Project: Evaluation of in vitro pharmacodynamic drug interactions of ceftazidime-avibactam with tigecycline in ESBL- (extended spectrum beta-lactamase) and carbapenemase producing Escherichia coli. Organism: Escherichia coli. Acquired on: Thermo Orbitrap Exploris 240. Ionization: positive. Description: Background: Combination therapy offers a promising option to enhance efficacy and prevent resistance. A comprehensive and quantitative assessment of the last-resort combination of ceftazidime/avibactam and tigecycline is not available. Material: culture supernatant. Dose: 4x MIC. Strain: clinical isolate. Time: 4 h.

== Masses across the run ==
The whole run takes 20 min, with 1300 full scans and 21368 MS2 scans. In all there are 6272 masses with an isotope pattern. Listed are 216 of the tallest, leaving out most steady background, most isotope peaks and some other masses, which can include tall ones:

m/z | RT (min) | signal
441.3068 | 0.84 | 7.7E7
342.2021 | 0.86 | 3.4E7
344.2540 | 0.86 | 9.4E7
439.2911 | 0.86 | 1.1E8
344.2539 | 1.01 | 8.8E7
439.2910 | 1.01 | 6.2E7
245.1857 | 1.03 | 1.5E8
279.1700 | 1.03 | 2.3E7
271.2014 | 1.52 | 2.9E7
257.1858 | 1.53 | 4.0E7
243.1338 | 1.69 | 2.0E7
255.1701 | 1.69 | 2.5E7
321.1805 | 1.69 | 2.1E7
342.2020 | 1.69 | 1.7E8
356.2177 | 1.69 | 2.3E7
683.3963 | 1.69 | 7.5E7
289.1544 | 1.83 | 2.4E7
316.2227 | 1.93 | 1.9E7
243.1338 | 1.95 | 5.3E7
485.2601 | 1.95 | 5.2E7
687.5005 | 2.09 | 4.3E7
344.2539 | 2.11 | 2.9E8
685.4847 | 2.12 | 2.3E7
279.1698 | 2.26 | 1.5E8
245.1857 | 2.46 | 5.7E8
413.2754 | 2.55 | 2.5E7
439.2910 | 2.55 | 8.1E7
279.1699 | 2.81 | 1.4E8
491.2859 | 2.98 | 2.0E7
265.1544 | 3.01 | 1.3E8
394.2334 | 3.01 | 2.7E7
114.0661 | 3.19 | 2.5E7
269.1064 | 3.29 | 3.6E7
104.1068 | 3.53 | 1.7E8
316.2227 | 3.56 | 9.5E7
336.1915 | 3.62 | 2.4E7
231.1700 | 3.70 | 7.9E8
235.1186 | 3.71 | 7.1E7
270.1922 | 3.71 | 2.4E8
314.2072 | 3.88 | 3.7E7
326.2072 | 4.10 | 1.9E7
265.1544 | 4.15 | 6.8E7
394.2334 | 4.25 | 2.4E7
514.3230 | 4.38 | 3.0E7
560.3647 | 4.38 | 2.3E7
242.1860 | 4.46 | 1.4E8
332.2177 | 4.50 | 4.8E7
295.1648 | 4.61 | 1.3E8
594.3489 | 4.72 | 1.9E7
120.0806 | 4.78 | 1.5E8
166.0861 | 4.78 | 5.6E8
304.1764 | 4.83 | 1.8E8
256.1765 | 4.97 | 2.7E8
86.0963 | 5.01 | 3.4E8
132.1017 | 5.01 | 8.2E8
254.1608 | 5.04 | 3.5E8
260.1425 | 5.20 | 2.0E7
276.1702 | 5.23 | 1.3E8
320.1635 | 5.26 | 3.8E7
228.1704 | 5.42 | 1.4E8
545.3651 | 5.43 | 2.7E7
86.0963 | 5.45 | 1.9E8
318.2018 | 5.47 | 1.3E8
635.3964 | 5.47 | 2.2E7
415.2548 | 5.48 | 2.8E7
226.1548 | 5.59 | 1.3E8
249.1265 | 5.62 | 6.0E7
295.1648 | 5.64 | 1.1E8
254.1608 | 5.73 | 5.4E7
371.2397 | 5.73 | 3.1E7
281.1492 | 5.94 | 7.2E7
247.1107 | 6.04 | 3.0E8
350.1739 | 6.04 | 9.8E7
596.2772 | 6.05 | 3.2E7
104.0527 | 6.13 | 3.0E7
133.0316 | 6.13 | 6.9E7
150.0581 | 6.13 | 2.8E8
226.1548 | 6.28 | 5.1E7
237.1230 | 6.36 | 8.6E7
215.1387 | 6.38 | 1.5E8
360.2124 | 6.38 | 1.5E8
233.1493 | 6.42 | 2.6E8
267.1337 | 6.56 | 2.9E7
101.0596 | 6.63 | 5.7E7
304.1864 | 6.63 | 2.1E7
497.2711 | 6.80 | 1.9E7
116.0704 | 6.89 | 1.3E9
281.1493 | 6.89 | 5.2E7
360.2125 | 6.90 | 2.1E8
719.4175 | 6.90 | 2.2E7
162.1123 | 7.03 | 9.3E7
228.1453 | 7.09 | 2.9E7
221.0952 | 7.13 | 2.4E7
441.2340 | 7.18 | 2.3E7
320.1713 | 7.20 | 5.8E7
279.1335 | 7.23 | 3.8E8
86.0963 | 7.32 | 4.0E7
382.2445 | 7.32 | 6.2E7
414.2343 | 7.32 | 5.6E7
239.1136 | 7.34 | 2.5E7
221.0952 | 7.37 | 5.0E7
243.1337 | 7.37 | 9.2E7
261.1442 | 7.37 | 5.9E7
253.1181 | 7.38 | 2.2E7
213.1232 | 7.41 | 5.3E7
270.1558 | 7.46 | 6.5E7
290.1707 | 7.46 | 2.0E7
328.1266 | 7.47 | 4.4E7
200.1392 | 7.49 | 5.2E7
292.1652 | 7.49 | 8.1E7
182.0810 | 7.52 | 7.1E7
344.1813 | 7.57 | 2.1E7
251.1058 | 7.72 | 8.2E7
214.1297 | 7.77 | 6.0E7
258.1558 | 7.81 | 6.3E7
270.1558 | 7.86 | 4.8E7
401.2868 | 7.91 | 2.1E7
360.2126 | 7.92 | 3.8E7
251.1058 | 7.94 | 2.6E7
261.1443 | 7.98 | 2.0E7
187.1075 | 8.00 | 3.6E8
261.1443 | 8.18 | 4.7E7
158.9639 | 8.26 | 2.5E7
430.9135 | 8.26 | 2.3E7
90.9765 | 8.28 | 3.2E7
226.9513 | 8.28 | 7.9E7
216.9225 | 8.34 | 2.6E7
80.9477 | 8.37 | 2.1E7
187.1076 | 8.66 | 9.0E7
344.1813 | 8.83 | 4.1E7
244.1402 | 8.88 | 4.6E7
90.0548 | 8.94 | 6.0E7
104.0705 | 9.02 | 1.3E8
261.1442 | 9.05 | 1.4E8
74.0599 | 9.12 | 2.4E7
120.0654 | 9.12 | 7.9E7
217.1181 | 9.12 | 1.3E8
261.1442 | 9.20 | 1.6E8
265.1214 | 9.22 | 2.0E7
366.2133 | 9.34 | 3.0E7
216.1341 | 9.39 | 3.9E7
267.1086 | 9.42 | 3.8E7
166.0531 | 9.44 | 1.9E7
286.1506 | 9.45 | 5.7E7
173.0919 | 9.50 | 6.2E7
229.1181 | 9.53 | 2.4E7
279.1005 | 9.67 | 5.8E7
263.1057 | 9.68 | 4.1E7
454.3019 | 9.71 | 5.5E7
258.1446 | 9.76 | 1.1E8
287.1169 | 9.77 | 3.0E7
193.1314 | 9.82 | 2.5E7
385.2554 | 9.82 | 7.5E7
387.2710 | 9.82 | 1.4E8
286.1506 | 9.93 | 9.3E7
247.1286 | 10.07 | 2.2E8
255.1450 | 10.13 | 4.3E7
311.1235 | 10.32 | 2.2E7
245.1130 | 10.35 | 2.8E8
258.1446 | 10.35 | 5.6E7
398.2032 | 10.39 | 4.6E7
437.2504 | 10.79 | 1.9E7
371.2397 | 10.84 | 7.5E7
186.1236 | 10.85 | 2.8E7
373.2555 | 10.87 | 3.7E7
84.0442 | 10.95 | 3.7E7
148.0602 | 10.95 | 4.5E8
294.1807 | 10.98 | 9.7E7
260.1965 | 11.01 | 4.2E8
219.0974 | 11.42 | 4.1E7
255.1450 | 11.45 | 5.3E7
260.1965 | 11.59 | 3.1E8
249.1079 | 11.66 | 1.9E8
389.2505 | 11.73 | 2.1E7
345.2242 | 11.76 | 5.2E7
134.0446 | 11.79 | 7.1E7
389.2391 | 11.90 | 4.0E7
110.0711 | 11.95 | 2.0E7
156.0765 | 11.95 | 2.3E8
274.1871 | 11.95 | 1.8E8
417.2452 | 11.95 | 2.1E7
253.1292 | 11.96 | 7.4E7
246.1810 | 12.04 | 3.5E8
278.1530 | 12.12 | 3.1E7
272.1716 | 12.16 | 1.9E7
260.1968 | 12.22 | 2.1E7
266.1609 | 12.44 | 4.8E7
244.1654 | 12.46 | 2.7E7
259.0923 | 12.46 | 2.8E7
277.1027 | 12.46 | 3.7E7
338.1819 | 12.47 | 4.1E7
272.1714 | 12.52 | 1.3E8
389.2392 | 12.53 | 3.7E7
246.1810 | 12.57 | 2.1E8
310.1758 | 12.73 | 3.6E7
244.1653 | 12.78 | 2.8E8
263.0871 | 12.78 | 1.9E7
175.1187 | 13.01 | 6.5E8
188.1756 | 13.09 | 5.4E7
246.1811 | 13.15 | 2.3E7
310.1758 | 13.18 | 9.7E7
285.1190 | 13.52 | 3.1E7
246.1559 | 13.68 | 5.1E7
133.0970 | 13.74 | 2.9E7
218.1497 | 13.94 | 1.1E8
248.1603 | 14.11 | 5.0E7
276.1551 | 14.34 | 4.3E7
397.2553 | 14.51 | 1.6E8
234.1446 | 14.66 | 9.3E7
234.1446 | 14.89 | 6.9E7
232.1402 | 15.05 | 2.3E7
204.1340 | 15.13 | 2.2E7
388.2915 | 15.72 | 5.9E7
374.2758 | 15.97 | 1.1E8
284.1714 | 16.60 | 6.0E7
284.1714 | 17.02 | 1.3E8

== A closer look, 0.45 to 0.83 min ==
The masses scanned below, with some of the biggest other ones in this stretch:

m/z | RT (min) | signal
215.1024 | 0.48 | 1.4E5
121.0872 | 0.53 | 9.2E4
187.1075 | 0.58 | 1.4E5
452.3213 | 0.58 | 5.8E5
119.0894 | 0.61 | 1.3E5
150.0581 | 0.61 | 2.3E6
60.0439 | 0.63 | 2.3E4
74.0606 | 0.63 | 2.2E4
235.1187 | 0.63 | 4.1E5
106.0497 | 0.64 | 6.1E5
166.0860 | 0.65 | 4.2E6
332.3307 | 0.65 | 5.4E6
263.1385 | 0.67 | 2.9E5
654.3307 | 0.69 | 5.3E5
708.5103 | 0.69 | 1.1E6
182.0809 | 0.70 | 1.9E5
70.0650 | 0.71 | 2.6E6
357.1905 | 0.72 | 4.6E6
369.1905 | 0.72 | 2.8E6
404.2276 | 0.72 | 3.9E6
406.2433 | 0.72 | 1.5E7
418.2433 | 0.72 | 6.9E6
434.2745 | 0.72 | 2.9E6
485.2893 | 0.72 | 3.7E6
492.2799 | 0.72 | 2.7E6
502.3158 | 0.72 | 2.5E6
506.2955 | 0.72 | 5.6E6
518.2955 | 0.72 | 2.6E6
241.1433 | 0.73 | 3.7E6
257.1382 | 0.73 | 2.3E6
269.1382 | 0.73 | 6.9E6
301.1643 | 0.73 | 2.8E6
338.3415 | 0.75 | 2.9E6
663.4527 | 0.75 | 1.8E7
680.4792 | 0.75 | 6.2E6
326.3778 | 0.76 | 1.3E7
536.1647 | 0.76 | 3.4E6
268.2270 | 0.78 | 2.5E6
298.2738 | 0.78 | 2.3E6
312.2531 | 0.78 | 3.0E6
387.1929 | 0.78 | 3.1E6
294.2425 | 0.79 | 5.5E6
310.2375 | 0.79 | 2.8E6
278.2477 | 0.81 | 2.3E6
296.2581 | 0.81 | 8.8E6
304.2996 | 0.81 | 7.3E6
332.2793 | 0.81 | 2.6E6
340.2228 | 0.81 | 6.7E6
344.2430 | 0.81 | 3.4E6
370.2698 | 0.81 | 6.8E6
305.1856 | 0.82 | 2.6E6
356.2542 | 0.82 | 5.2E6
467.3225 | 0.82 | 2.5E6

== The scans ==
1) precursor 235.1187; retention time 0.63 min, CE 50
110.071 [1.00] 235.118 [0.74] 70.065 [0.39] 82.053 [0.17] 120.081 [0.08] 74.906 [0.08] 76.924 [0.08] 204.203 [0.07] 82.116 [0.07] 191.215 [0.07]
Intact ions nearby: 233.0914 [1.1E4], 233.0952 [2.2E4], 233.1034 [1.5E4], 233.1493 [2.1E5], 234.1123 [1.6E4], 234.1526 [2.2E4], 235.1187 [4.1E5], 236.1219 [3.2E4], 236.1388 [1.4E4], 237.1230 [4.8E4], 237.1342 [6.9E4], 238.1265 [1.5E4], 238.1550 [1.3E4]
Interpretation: [M+H]+ of C11H14N4O2, probably Cyclo(his-pro), O=C1C(Cc2cnc[nH]2)N=C(O)C2CCCN12. Class: Carboxylic acids and derivatives.
Peak formulas, by exact mass:
  70.065 C4H8N+ pyrrolinium (proline/pyrrolidine immonium)
  110.071 C5H8N3+ histidine immonium
  120.081 C8H10N+
  235.118 precursor
Structure candidates for C11H14N4O2 [M+H]+, most likely first:
  Cyclo(his-pro), O=C1C(Cc2cnc[nH]2)N=C(O)C2CCCN12 (82%)
  not listed (18%)

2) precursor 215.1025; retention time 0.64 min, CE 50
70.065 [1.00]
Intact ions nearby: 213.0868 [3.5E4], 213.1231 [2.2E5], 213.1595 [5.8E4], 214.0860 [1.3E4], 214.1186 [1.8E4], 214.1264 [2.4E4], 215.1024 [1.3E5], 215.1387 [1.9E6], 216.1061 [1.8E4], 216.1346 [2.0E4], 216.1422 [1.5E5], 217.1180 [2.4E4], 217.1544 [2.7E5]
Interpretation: Ion C9H15N2O4+, likely [M+H]+ of C9H14N2O4; structure open. Class: Carboxylic acids and derivatives. The spectrum may be mixed.
Peak formulas, by exact mass:
  70.065 C4H8N+

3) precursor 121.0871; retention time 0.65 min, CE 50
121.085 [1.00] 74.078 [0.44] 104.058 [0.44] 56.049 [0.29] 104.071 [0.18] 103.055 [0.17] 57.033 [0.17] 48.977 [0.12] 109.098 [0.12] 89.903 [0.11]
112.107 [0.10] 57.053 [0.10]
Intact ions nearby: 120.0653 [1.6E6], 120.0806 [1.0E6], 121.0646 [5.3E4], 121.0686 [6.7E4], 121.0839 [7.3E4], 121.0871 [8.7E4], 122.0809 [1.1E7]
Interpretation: Small ions: 56.049 C3H6N+. The spectrum may be mixed.

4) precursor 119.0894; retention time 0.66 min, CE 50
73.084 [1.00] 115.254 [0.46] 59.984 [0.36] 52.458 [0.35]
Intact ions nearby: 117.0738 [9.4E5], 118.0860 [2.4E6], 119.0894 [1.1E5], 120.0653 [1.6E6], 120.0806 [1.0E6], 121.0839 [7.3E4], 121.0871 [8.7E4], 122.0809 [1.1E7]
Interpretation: Tentative composition C5H12NO2+. The selected precursor is its M+1 isotope peak.

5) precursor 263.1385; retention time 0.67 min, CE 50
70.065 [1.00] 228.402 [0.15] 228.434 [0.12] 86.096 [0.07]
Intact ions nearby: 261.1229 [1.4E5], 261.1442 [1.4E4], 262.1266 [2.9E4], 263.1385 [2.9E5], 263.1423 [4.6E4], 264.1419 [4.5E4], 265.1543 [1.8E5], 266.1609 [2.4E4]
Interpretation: Ion C14H19N2O3+, likely [M+H]+ of C14H18N2O3; structure open.
Peak formulas, by exact mass:
  70.065 C4H8N+
  86.096 C5H12N+

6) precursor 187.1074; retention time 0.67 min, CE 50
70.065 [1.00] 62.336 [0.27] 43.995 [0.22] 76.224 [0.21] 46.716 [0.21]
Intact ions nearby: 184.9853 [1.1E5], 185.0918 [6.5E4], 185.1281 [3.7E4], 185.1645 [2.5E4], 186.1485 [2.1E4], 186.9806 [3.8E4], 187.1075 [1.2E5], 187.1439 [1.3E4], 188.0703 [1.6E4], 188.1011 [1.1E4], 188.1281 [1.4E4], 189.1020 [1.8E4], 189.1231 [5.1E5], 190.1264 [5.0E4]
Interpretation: Ion C8H15N2O3+, likely [M+H]+ of C8H14N2O3; structure open. Class: Carboxylic acids and derivatives. This scan alone may not settle the call.
Peak formulas, by exact mass:
  70.065 C4H8N+
Structure candidates for C8H14N2O3 [M+H]+, most likely first:
  Alanyl-proline, CC(N)C(=O)N1CCCC1C(=O)O (30%)
  Methyl prolylglycinate, COC(=O)CNC(=O)C1CCCN1 (4%)
  not listed (66%)

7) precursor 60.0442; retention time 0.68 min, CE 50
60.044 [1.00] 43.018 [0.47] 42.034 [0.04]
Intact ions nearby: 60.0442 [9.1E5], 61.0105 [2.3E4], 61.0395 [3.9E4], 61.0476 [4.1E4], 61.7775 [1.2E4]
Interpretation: The ion is C2H6NO+. Class: Carboximidic acids and derivatives.
Peak formulas, by exact mass:
  42.034 C2H4N+
  43.018 C2H3O+
  60.044 precursor

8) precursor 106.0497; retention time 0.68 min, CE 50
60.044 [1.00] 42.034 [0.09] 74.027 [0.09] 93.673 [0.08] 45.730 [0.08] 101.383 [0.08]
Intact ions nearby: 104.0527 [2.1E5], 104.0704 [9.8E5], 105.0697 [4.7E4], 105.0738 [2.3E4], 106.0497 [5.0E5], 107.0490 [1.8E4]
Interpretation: Ion C3H8NO3+, likely [M+H]+ of C3H7NO3; structure open. Class: Carboxylic acids and derivatives.
Peak formulas, by exact mass:
  42.034 C2H4N+
  60.044 C2H6NO+
Structure candidates for C3H7NO3 [M+H]+, most likely first:
  SERINE, NC(CO)C(=O)O (34%)
  2-amino-2-methoxyacetic acid, COC(N)C(=O)O (6%)
  not listed (60%)

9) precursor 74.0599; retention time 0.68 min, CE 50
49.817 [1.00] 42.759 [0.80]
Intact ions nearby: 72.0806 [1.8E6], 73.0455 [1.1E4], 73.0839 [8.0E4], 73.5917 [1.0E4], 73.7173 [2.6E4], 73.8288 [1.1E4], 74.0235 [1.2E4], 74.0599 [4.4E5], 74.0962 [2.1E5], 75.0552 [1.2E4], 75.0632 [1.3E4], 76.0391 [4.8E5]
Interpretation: The ion is C3H8NO+. This scan alone may not settle the call. Some main peaks are unassigned, so the spectrum may be mixed.

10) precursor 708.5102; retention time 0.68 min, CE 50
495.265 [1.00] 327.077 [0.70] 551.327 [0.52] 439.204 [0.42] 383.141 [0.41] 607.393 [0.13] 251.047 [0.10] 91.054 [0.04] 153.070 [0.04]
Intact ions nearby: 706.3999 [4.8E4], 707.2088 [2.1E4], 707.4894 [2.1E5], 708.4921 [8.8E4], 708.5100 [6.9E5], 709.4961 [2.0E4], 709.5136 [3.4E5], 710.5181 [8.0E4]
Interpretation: Candidate ion formulas, none certain: C44H71NO4P+ 0.21.

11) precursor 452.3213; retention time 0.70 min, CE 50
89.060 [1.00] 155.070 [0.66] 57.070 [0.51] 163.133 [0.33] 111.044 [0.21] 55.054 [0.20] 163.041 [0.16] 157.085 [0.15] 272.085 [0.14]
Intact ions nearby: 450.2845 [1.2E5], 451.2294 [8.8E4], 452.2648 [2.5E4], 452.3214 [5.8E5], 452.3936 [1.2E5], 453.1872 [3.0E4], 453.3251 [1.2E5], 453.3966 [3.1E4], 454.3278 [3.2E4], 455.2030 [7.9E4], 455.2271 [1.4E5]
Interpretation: [M+NH4]+ of C22H42O8; probably Bis[2-(2-butoxyethoxy)ethyl] hexandioate, CCCCOCCOCCOC(=O)CCCCC(=O)OCCOCCOCCCC or a near isomer.
Peak formulas, by exact mass:
  55.054 C4H7+
  57.070 C4H9+
  89.060 C4H9O2+
  111.044 C6H7O2+
  155.070 C8H11O3+
  157.085 C8H13O3+
  163.133 C8H19O3+
Structure candidates for C22H42O8 [M+NH4]+, most likely first:
  Bis[2-(2-butoxyethoxy)ethyl] hexandioate, CCCCOCCOCCOC(=O)CCCCC(=O)OCCOCCOCCCC (33%)
  bis[2-(2-butoxyethoxy)ethyl] 2-propylpropanedioate, CCCCOCCOCCOC(=O)C(CCC)C(=O)OCCOCCOCCCC (3%)
  not listed (64%)

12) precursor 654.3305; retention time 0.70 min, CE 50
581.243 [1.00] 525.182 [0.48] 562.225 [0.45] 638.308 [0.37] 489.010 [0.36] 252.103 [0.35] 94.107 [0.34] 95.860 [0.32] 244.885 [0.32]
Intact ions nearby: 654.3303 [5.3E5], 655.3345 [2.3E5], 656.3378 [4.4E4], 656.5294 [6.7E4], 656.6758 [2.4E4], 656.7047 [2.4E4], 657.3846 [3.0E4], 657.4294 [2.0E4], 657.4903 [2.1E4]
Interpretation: Tentative composition C33H54NO8P2+. This scan alone may not settle the call.

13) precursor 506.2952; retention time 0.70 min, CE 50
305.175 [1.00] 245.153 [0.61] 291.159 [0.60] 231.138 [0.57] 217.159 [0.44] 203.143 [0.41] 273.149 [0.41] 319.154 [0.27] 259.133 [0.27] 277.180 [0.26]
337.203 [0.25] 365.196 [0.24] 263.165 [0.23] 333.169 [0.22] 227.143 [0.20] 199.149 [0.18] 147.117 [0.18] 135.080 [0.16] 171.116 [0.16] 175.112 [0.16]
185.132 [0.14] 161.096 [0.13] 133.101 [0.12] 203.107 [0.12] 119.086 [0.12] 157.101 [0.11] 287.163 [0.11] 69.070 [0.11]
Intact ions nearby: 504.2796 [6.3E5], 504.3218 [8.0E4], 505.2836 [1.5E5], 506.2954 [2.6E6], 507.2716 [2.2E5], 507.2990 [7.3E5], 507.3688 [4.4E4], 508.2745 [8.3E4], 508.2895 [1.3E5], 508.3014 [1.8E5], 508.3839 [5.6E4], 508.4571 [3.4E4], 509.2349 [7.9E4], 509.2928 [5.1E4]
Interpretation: Small ions: 157.101 C12H13+, 135.080 C9H11O+, 133.101 C10H13+, 119.086 C9H11+, 69.070 C5H9+.

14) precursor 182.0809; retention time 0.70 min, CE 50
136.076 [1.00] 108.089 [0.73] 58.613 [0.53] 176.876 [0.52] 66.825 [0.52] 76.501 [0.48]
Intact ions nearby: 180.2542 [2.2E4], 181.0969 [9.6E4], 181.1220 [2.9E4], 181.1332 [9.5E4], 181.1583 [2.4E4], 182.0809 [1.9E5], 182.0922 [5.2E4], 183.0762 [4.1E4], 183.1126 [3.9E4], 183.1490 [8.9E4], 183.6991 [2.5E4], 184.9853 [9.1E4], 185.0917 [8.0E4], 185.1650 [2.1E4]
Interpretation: Ion C9H12NO3+, likely [M+H]+ of C9H11NO3; structure open. Some main peaks are unassigned, so the spectrum may be mixed.

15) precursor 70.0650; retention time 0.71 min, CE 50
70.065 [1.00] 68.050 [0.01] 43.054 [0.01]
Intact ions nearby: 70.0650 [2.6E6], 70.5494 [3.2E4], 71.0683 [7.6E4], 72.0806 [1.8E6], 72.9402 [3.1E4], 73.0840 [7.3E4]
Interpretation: The ion is C4H8N+.

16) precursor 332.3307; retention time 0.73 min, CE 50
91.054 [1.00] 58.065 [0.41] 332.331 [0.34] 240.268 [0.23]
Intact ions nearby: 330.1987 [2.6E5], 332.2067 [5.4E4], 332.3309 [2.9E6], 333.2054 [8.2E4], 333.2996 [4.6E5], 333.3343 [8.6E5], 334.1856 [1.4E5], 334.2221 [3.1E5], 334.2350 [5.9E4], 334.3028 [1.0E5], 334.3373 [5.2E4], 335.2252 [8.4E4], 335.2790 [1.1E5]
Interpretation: Benzyl-dimethyl-tetradecylammonium, CCCCCCCCCCCCCC[N+](C)(C)Cc1ccccc1 or a close isomer (C23H42N, [M]+). Class: Benzene and substituted derivatives.
Peak formulas, by exact mass:
  58.065 C3H8N+
  91.054 C7H7+
  240.268 C16H34N+
  332.331 precursor

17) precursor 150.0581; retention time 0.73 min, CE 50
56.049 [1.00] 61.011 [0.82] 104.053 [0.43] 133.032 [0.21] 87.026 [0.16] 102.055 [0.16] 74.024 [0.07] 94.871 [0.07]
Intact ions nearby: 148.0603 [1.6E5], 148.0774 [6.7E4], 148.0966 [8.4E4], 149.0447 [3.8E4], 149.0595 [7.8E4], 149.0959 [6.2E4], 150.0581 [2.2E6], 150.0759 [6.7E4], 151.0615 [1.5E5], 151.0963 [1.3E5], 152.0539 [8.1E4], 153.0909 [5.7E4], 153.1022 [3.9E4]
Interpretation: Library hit: Methionine; C5H11NO2S; [M+H]+; NC(CCSC)C(=O)O. (Carboxylic acids and derivatives).
Peak formulas, by exact mass:
  56.049 C3H6N+
  61.011 C2H5S+
  74.024 C2H4NO2+
  87.026 C4H7S+
  102.055 C4H8NO2+
  104.053 C4H10NS+
  133.032 C5H9O2S+

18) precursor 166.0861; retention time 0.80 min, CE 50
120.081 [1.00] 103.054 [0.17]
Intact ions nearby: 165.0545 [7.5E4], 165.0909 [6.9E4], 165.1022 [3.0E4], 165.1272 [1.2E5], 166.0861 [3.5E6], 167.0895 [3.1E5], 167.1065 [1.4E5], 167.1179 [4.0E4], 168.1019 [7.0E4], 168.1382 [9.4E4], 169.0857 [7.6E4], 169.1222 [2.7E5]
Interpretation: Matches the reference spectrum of Phenylalanine. Formula C9H11NO2, ion [M+H]+, structure NC(Cc1ccccc1)C(=O)O. Belongs to Carboxylic acids and derivatives.
Peak formulas, by exact mass:
  103.054 C8H7+
  120.081 C8H10N+

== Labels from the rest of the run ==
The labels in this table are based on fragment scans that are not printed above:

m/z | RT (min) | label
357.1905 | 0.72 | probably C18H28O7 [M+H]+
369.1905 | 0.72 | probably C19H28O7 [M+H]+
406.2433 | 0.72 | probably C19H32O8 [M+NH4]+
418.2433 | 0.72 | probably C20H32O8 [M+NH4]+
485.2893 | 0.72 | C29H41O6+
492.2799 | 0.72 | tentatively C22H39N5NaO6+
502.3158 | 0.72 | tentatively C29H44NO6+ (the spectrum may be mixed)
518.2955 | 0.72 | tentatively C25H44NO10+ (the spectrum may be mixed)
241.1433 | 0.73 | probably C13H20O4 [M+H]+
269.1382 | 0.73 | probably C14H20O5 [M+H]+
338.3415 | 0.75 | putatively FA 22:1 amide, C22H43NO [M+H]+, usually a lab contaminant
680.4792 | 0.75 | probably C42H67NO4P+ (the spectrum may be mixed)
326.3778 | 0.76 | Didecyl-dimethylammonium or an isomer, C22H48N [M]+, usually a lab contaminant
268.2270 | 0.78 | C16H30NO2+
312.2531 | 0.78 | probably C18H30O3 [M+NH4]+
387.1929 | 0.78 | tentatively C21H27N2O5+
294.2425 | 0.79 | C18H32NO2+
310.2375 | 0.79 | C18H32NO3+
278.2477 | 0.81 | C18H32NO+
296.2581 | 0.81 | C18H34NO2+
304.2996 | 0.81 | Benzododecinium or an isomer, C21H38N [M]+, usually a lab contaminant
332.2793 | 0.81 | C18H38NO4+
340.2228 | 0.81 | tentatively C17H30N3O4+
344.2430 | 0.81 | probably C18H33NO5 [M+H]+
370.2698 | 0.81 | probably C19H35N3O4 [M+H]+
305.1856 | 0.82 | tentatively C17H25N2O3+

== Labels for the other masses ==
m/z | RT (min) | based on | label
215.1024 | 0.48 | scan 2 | probably C9H14N2O4 [M+H]+ (the spectrum may be mixed)
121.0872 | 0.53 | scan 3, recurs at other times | no label (perhaps background, or a peak's tail)
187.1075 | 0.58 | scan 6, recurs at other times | probably C8H14N2O3 [M+H]+ (perhaps background, or a peak's tail)
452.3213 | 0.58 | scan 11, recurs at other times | likely Bis[2-(2-butoxyethoxy)ethyl] hexandioate or an isomer, C22H42O8 [M+NH4]+, usually a lab contaminant (perhaps background, or a peak's tail)
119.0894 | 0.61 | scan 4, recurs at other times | perhaps an isotope peak of C5H12NO2+ (perhaps background, or a peak's tail)
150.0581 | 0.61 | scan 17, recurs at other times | putatively Methionine, C5H11NO2S [M+H]+ (perhaps background, or a peak's tail)
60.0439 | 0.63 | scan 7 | C2H6NO+
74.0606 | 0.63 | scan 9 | probably C3H8NO+ (the spectrum may be mixed)
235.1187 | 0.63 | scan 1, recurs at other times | likely Cyclo(his-pro), C11H14N4O2 [M+H]+ (perhaps background, or a peak's tail)
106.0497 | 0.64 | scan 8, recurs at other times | probably C3H7NO3 [M+H]+ (perhaps background, or a peak's tail)
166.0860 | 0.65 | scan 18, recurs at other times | putatively Phenylalanine, C9H11NO2 [M+H]+ (perhaps background, or a peak's tail)
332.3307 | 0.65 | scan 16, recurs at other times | Benzyl-dimethyl-tetradecylammonium or an isomer, C23H42N [M]+, usually a lab contaminant (perhaps background, or a peak's tail)
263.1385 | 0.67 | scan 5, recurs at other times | probably C14H18N2O3 [M+H]+ (perhaps background, or a peak's tail)
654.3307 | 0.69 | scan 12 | tentatively C33H54NO8P2+
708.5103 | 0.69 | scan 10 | no label
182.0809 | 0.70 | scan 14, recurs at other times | probably C9H11NO3 [M+H]+ (the spectrum may be mixed) (perhaps background, or a peak's tail)
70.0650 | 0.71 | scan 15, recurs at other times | probably C4H8N+ (perhaps background, or a peak's tail)
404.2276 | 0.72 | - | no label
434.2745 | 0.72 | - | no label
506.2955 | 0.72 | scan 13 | no label
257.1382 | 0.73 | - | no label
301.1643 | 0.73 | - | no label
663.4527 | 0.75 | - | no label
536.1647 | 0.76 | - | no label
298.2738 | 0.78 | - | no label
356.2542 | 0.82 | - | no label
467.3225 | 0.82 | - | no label